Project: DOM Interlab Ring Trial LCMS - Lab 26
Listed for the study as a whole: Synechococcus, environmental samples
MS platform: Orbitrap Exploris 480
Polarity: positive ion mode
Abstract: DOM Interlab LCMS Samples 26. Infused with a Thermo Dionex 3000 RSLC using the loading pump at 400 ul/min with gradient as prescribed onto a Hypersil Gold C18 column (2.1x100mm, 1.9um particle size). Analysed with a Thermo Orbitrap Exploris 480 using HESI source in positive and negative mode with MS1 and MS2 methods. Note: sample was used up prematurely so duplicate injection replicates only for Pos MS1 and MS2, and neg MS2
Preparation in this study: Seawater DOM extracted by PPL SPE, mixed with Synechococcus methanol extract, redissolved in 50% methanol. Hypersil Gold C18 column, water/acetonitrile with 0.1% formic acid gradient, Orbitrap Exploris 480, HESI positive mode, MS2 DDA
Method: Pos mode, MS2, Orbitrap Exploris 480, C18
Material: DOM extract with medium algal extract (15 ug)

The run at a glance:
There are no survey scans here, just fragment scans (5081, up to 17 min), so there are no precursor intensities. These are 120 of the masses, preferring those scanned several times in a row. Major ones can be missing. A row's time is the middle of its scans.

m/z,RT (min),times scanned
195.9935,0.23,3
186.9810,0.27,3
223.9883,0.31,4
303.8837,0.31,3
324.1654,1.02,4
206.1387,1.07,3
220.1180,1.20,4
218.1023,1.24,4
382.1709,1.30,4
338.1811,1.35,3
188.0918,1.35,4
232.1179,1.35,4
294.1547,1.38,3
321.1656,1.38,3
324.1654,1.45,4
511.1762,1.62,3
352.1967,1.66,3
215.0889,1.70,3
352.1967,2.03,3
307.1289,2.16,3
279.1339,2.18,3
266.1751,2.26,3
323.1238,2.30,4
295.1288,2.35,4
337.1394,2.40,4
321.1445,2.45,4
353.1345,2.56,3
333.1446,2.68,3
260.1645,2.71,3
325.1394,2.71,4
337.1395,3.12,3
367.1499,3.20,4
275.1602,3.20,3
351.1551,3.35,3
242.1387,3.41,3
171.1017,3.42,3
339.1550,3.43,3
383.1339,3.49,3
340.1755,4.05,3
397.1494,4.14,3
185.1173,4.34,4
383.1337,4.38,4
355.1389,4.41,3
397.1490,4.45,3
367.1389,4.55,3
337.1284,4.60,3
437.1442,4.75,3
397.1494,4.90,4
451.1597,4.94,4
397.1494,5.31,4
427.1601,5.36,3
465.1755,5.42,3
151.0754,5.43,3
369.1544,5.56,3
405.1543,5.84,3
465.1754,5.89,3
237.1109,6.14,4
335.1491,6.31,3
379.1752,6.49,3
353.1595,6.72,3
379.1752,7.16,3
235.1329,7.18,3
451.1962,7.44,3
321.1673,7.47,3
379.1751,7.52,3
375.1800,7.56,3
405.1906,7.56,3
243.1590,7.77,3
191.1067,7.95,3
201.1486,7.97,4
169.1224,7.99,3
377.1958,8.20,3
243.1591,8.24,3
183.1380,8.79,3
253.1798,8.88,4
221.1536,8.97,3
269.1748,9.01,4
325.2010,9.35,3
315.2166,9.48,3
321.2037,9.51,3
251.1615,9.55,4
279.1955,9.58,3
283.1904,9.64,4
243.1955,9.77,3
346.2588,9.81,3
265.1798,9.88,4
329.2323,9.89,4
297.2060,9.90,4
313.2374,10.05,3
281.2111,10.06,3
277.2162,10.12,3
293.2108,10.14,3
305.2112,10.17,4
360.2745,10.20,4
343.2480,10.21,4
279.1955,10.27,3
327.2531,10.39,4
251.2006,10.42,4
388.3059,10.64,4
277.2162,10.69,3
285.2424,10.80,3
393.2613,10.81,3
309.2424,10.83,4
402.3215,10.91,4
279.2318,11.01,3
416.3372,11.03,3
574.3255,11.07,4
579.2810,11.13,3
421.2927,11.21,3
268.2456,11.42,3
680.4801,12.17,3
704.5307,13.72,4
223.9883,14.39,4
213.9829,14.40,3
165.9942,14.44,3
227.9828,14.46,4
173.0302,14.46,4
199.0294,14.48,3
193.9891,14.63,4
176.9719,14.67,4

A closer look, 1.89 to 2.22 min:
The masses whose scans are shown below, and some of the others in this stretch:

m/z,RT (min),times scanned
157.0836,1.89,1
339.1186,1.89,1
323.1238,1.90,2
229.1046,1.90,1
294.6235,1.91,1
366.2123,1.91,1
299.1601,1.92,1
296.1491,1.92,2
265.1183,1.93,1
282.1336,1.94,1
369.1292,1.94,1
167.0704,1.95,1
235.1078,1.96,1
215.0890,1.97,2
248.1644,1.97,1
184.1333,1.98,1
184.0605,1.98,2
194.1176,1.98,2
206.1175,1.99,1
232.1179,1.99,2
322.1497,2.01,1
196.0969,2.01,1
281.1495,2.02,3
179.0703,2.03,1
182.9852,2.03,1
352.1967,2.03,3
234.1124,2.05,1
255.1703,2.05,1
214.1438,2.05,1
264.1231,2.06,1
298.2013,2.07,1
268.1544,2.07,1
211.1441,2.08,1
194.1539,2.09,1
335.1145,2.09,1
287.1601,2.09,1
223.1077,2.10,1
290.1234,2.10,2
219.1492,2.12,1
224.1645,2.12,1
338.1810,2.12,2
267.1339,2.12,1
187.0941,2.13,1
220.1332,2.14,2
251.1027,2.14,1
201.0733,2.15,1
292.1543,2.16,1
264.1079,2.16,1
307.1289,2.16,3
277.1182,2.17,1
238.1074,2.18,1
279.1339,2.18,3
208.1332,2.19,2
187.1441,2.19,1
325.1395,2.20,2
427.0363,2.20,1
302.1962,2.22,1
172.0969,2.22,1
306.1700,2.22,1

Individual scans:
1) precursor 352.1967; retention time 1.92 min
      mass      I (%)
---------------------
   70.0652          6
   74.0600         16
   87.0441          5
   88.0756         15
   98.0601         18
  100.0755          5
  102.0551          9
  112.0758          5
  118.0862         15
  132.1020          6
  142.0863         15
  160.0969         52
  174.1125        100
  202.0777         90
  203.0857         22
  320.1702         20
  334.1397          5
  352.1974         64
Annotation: Likely formula C15H29NO8 ([M+H]+, ion C15H30NO8+). (p = 0.75).
Peaks: 70.0652 C4H8N+; 74.0600 C3H8NO+; 87.0441 C4H7O2+; 88.0756 C4H10NO+; 98.0601 C5H8NO+; 100.0755 C5H10NO+; 102.0551 C4H8NO2+; 112.0758 C6H10NO+; 118.0862 C5H12NO2+; 132.1020 C6H14NO2+; 142.0863 C7H12NO2+; 160.0969 C7H14NO3+; 174.1125 C8H16NO3+; 320.1702 C14H26NO7+ (CH4O lost); 352.1974 C15H30NO8+ (precursor)

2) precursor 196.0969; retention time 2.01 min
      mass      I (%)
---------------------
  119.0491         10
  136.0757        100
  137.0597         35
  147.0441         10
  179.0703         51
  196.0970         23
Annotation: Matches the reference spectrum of Tyrosine methyl ester. Formula C10H13NO3, ion [M+H]+, structure COC(=O)C(N)Cc1ccc(O)cc1. Class: Carboxylic acids and derivatives.
Peaks: 119.0491 C8H7O+ (C2H7NO2 lost); 136.0757 C8H10NO+ tyrosine immonium; 137.0597 C8H9O2+ (C2H5NO lost); 147.0441 C9H7O2+; 179.0703 C10H11O3+ (NH3 lost); 196.0970 C10H14NO3+ (precursor)

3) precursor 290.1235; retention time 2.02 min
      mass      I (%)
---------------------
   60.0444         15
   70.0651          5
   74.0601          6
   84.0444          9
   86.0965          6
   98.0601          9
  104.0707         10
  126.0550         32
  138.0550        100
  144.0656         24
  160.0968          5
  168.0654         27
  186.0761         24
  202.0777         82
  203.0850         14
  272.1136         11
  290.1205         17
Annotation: Likely formula C12H19NO7 ([M+H]+, ion C12H20NO7+). (p = 0.76).
Peaks: 60.0444 C2H6NO+; 70.0651 C4H8N+; 74.0601 C3H8NO+; 84.0444 C4H6NO+; 86.0965 C5H12N+; 98.0601 C5H8NO+; 104.0707 C4H10NO2+; 126.0550 C6H8NO2+; 138.0550 C7H8NO2+; 144.0656 C6H10NO3+; 160.0968 C7H14NO3+; 168.0654 C8H10NO3+; 186.0761 C8H12NO4+; 272.1136 C12H18NO6+ (H2O lost); 290.1205 C12H20NO7+ (precursor)
Possible structures for C12H19NO7 [M+H]+ (probability): CC(=O)N(C(=O)C1CC1)C1C(O)OC(CO)C(O)C1O (in silico) (9%); C=C(C)C(=O)OC1OC(CO)C(O)C(O)C1NC(C)=O (7%); C=C(C)C(=O)OCC1OC(O)C(NC(C)=O)C(O)C1O (4%); other (80%)

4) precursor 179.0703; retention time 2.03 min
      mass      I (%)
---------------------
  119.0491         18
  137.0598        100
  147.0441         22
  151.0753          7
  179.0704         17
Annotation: Appears at about the same time as scan 2, and together they fit one molecule, C10H13NO3, as [M+H]+ there and [M+H-NH3]+ here. That would make the ion C10H11O3+.
Peaks: 119.0491 C8H7O+ (C2H4O2 lost); 137.0598 C8H9O2+ (C2H2O lost); 147.0441 C9H7O2+ (CH4O lost); 151.0753 C9H11O2+ (CO lost); 179.0704 C10H11O3+ (precursor)

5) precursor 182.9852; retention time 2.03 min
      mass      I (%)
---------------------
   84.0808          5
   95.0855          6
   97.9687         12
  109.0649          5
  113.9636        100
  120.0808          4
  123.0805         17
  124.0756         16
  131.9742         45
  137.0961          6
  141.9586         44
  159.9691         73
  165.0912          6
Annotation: Reads as inorganic or metal-containing ion. This scan alone may not settle the call. (p = 0.78)

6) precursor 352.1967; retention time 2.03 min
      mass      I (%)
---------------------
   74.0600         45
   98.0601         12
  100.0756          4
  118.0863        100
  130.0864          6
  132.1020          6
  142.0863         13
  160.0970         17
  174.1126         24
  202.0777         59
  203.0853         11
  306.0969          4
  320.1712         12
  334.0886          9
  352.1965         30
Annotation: Likely formula C15H29NO8 ([M+H]+, ion C15H30NO8+). (p = 0.92).
Peaks: 74.0600 C3H8NO+; 98.0601 C5H8NO+; 100.0756 C5H10NO+; 118.0863 C5H12NO2+; 130.0864 C6H12NO2+; 132.1020 C6H14NO2+; 142.0863 C7H12NO2+; 160.0970 C7H14NO3+; 174.1126 C8H16NO3+; 320.1712 C14H26NO7+ (CH4O lost); 352.1965 C15H30NO8+ (precursor)

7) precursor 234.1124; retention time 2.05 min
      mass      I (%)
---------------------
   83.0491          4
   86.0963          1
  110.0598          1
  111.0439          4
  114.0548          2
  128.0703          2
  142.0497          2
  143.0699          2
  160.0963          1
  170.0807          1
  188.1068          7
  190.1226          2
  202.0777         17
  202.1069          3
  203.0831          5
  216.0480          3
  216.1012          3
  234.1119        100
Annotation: Tentative composition C13H16NO3+.

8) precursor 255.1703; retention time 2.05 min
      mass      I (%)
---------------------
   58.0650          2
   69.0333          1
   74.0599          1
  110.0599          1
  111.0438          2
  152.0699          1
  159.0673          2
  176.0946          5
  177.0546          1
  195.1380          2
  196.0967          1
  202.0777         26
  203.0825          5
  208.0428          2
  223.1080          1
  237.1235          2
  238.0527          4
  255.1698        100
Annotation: Tentative composition C13H23N2O3+. This ion alone may not settle the call.

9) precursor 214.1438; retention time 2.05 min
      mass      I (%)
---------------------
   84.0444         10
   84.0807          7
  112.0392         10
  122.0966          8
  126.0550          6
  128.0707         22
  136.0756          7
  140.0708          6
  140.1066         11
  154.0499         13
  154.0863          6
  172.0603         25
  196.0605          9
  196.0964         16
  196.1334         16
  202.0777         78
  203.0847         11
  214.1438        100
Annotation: Likely formula C11H19NO3 ([M+H]+, ion C11H20NO3+).

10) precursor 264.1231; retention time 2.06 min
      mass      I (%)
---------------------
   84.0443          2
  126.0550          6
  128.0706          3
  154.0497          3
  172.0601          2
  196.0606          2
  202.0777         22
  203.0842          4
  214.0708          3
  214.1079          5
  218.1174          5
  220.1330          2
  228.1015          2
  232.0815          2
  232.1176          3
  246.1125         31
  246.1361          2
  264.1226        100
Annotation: The ion is C14H18NO4+. (p = 0.99).
Peaks: 84.0443 C4H6NO+; 126.0550 C6H8NO2+; 128.0706 C6H10NO2+; 154.0497 C7H8NO3+; 172.0601 C7H10NO4+ (C7H8 lost); 196.0606 C9H10NO4+ (C5H8 lost); 214.1079 C10H16NO4+ (C4H2 lost); 218.1174 C13H16NO2+ (CH2O2 lost); 220.1330 C13H18NO2+ (CO2 lost); 228.1015 C14H14NO2+ (2 H2O lost); 246.1125 C14H16NO3+ (H2O lost); 264.1226 C14H18NO4+ (precursor)

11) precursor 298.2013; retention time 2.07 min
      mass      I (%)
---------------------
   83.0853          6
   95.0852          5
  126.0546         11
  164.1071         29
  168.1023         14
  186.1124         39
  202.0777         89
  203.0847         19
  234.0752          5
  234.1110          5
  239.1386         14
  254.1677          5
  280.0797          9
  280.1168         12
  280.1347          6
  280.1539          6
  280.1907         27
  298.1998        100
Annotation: Tentative composition C16H28NO4+.

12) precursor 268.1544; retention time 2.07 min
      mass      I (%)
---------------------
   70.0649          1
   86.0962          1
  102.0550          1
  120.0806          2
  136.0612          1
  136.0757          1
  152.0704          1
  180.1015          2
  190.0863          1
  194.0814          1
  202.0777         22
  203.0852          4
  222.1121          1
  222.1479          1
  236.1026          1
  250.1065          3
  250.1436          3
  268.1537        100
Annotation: Tentative composition C14H22NO4+. This ion alone may not settle the call.

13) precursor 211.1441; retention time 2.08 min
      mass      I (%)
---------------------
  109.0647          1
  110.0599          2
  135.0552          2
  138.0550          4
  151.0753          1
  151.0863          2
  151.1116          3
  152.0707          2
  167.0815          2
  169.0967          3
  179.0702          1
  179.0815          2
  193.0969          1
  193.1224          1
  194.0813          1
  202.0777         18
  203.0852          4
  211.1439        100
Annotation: Likely formula C11H18N2O2 ([M+H]+, ion C11H19N2O2+).

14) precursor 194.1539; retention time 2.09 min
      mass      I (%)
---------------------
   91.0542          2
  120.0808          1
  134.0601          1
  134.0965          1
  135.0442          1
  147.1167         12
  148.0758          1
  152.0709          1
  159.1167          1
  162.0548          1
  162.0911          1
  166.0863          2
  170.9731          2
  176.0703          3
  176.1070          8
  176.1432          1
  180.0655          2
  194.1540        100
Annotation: The ion is C12H20NO+.

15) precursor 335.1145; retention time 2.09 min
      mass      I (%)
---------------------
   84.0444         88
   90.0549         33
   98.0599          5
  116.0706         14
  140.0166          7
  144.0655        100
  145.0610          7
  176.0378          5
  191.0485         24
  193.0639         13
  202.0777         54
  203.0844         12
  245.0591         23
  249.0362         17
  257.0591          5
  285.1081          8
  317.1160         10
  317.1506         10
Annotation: Low-mass fragments fit 145.0610 C5H9N2O3+, 144.0655 C6H10NO3+, 116.0706 C5H10NO2+, 98.0599 C5H8NO+, 90.0549 C3H8NO2+, 84.0444 C4H6NO+.

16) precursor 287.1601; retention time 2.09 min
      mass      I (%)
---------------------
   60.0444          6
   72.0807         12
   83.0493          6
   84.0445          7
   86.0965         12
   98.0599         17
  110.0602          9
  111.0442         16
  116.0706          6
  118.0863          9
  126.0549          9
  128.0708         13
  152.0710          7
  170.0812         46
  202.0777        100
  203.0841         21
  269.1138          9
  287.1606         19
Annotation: Low-mass fragments fit 170.0812 C8H12NO3+, 152.0710 C8H10NO2+, 128.0708 C6H10NO2+, 126.0549 C6H8NO2+, 118.0863 C5H12NO2+, 116.0706 C5H10NO2+, 111.0442 C6H7O2+, 110.0602 C6H8NO+, 98.0599 C5H8NO+, 86.0965 C5H12N+, 84.0445 C4H6NO+, 83.0493 C5H7O+, 72.0807 C4H10N+, 60.0444 C2H6NO+.

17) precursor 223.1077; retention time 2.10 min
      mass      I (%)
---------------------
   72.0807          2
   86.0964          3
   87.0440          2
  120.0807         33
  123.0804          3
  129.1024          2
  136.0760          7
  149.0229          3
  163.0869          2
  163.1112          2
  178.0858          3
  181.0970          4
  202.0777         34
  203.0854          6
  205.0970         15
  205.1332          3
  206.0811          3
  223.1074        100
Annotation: Tentative composition C11H15N2O3+. (p = 0.64).
Peaks: 72.0807 C4H10N+; 86.0964 C5H12N+; 87.0440 C4H7O2+; 120.0807 C8H10N+; 123.0804 C8H11O+; 136.0760 C8H10NO+ (C3H5NO2 lost); 149.0229 C8H5O3+ (C3H10N2 lost); 163.0869 C9H11N2O+ (C2H4O2 lost); 178.0858 C10H12NO2+ (CH3NO lost); 181.0970 C9H13N2O2+ (C2H2O lost); 205.0970 C11H13N2O2+ (H2O lost); 206.0811 C11H12NO3+ (NH3 lost); 223.1074 C11H15N2O3+ (precursor)

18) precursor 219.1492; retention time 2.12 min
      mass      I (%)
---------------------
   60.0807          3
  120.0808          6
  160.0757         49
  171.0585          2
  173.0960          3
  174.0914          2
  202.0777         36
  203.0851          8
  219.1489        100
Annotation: The ion is C13H19N2O+. (p = 0.98).
Peaks: 60.0807 C3H10N+; 120.0808 C8H10N+ (C5H9NO lost); 160.0757 C10H10NO+ (C3H9N lost); 173.0960 C12H13O+ (CH6N2 lost); 174.0914 C11H12NO+ (C2H7N lost); 219.1489 C13H19N2O+ (precursor)

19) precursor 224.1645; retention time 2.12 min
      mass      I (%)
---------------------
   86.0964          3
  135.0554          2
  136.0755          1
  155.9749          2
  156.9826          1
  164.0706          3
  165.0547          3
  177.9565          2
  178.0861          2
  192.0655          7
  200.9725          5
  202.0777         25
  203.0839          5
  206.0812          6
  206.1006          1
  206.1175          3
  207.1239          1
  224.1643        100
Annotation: Tentative composition C13H22NO2+. The call may need more than this one scan.

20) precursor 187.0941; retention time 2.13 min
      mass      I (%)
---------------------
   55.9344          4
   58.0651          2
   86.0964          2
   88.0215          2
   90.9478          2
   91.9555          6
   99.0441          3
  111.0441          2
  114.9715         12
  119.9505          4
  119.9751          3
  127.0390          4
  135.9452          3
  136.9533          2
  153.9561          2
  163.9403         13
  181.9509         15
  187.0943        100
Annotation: Reads as inorganic or metal-containing ion. (p = 0.80)

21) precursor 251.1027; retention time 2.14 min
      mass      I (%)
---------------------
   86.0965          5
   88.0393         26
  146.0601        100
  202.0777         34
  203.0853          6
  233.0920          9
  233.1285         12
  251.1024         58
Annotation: Likely formula C12H14N2O4 ([M+H]+, ion C12H15N2O4+). (p = 0.75).
Peaks: 88.0393 C3H6NO2+; 146.0601 C9H8NO+; 233.0920 C12H13N2O3+ (H2O lost); 251.1024 C12H15N2O4+ (precursor)
Possible structures for C12H14N2O4 [M+H]+ (probability): COC(=O)C(N)CC1(O)C(=O)Nc2ccccc21 (in silico) (10%); other (90%)

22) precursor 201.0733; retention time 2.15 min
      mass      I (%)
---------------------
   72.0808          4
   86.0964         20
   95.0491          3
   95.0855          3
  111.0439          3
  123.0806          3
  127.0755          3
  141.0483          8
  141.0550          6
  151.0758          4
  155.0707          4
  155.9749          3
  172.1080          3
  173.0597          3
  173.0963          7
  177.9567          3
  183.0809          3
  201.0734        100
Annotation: No annotation.

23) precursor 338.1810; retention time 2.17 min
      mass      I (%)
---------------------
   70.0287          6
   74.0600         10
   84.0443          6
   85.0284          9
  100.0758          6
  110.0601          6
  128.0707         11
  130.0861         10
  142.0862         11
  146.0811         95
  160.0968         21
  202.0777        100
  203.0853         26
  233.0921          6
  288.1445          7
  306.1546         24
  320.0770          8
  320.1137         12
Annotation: Tentative composition C14H28NO8+. The call may need more than this one scan. (p = 0.60).
Peaks: 70.0287 C3H4NO+; 74.0600 C3H8NO+; 84.0443 C4H6NO+; 85.0284 C4H5O2+; 100.0758 C5H10NO+; 110.0601 C6H8NO+; 128.0707 C6H10NO2+; 130.0861 C6H12NO2+; 142.0862 C7H12NO2+; 146.0811 C6H12NO3+; 160.0968 C7H14NO3+; 288.1445 C13H22NO6+; 306.1546 C13H24NO7+ (CH4O lost)

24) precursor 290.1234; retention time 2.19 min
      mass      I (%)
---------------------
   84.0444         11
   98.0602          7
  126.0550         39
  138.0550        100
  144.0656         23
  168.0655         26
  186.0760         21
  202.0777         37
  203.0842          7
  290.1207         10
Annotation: The ion is C12H20NO7+. (p = 1.00). Class: Organooxygen compounds.
Peaks: 84.0444 C4H6NO+; 98.0602 C5H8NO+; 126.0550 C6H8NO2+; 138.0550 C7H8NO2+; 144.0656 C6H10NO3+; 168.0655 C8H10NO3+; 186.0760 C8H12NO4+; 290.1207 C12H20NO7+ (precursor)
Possible structures for C12H19NO7 [M+H]+ (probability): C=C(C)C(=O)OC1OC(CO)C(O)C(O)C1NC(C)=O (13%); CC(=O)N(C(=O)C1CC1)C1C(O)OC(CO)C(O)C1O (in silico) (4%); C=C(C)C(=O)OCC1OC(O)C(NC(C)=O)C(O)C1O (3%); other (80%)

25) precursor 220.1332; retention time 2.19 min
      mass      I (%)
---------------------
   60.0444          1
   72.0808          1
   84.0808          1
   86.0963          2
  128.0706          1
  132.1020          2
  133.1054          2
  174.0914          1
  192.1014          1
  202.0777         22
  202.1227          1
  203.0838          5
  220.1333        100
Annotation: The ion is C13H18NO2+. This ion alone may not settle the call.

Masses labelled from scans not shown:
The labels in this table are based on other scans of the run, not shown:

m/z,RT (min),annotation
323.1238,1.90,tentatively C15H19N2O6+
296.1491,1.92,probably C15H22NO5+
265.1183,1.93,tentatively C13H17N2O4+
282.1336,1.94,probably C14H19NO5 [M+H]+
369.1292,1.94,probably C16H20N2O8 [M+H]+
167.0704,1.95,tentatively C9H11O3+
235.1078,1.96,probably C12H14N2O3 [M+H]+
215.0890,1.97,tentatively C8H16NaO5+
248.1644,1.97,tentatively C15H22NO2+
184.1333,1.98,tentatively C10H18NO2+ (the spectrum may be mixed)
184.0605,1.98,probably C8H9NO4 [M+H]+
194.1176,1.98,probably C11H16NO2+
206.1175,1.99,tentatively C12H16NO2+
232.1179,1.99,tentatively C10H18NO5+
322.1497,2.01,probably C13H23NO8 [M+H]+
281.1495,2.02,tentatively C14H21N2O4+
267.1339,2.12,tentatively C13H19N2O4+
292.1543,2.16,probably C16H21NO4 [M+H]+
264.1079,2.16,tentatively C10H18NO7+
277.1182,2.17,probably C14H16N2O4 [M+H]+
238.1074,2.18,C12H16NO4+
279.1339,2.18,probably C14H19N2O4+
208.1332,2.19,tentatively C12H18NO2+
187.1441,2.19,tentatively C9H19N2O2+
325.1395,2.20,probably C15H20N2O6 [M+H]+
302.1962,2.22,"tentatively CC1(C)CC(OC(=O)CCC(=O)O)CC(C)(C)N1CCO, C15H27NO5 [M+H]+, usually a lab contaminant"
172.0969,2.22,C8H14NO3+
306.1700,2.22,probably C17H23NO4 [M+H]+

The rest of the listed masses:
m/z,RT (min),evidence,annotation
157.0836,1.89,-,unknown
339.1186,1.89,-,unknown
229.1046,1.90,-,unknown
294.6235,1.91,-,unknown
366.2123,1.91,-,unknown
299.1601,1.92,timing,probably [M+NH4]+ of the molecule that gives 282.1336 (C14H19NO5)
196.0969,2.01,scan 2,"putatively Tyrosine methyl ester, C10H13NO3 [M+H]+"
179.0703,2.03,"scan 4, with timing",probably [M+H-NH3]+ of the molecule that gives 196.0969 (putatively Tyrosine methyl ester)
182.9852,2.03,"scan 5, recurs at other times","probably an inorganic or metal-containing ion (perhaps background, or a peak's tail)"
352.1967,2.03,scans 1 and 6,probably C15H29NO8 [M+H]+
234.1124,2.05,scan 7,tentatively C13H16NO3+
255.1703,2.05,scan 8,tentatively C13H23N2O3+
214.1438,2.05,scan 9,probably C11H19NO3 [M+H]+
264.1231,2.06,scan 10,C14H18NO4+
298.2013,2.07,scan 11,tentatively C16H28NO4+
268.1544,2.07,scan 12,tentatively C14H22NO4+
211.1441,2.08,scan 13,probably C11H18N2O2 [M+H]+
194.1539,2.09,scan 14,probably C12H20NO+
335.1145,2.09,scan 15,unknown
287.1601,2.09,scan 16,unknown
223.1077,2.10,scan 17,tentatively C11H15N2O3+
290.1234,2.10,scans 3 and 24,probably C12H19NO7 [M+H]+
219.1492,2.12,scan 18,C13H19N2O+
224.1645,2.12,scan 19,tentatively C13H22NO2+
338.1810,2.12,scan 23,tentatively C14H28NO8+
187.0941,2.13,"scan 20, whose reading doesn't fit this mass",unknown
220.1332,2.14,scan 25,probably C13H18NO2+
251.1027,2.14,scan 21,probably C12H14N2O4 [M+H]+
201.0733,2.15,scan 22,unknown
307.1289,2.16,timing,probably [M+H-H2O]+ of the molecule that gives 325.1395 (C15H20N2O6)
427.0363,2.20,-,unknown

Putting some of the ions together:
- At 1.94 min, 2 masses probably come from one molecule, C14H19NO5: 282.1336 [M+H]+ and 299.1601 [M+NH4]+.
- At 2.01 min, 2 masses probably come from one molecule, putatively Tyrosine methyl ester (C10H13NO3): 196.0969 [M+H]+ and 179.0703 [M+H-NH3]+.
- At 2.20 min, 2 masses probably come from one molecule, C15H20N2O6: 325.1395 [M+H]+ and 307.1289 [M+H-H2O]+.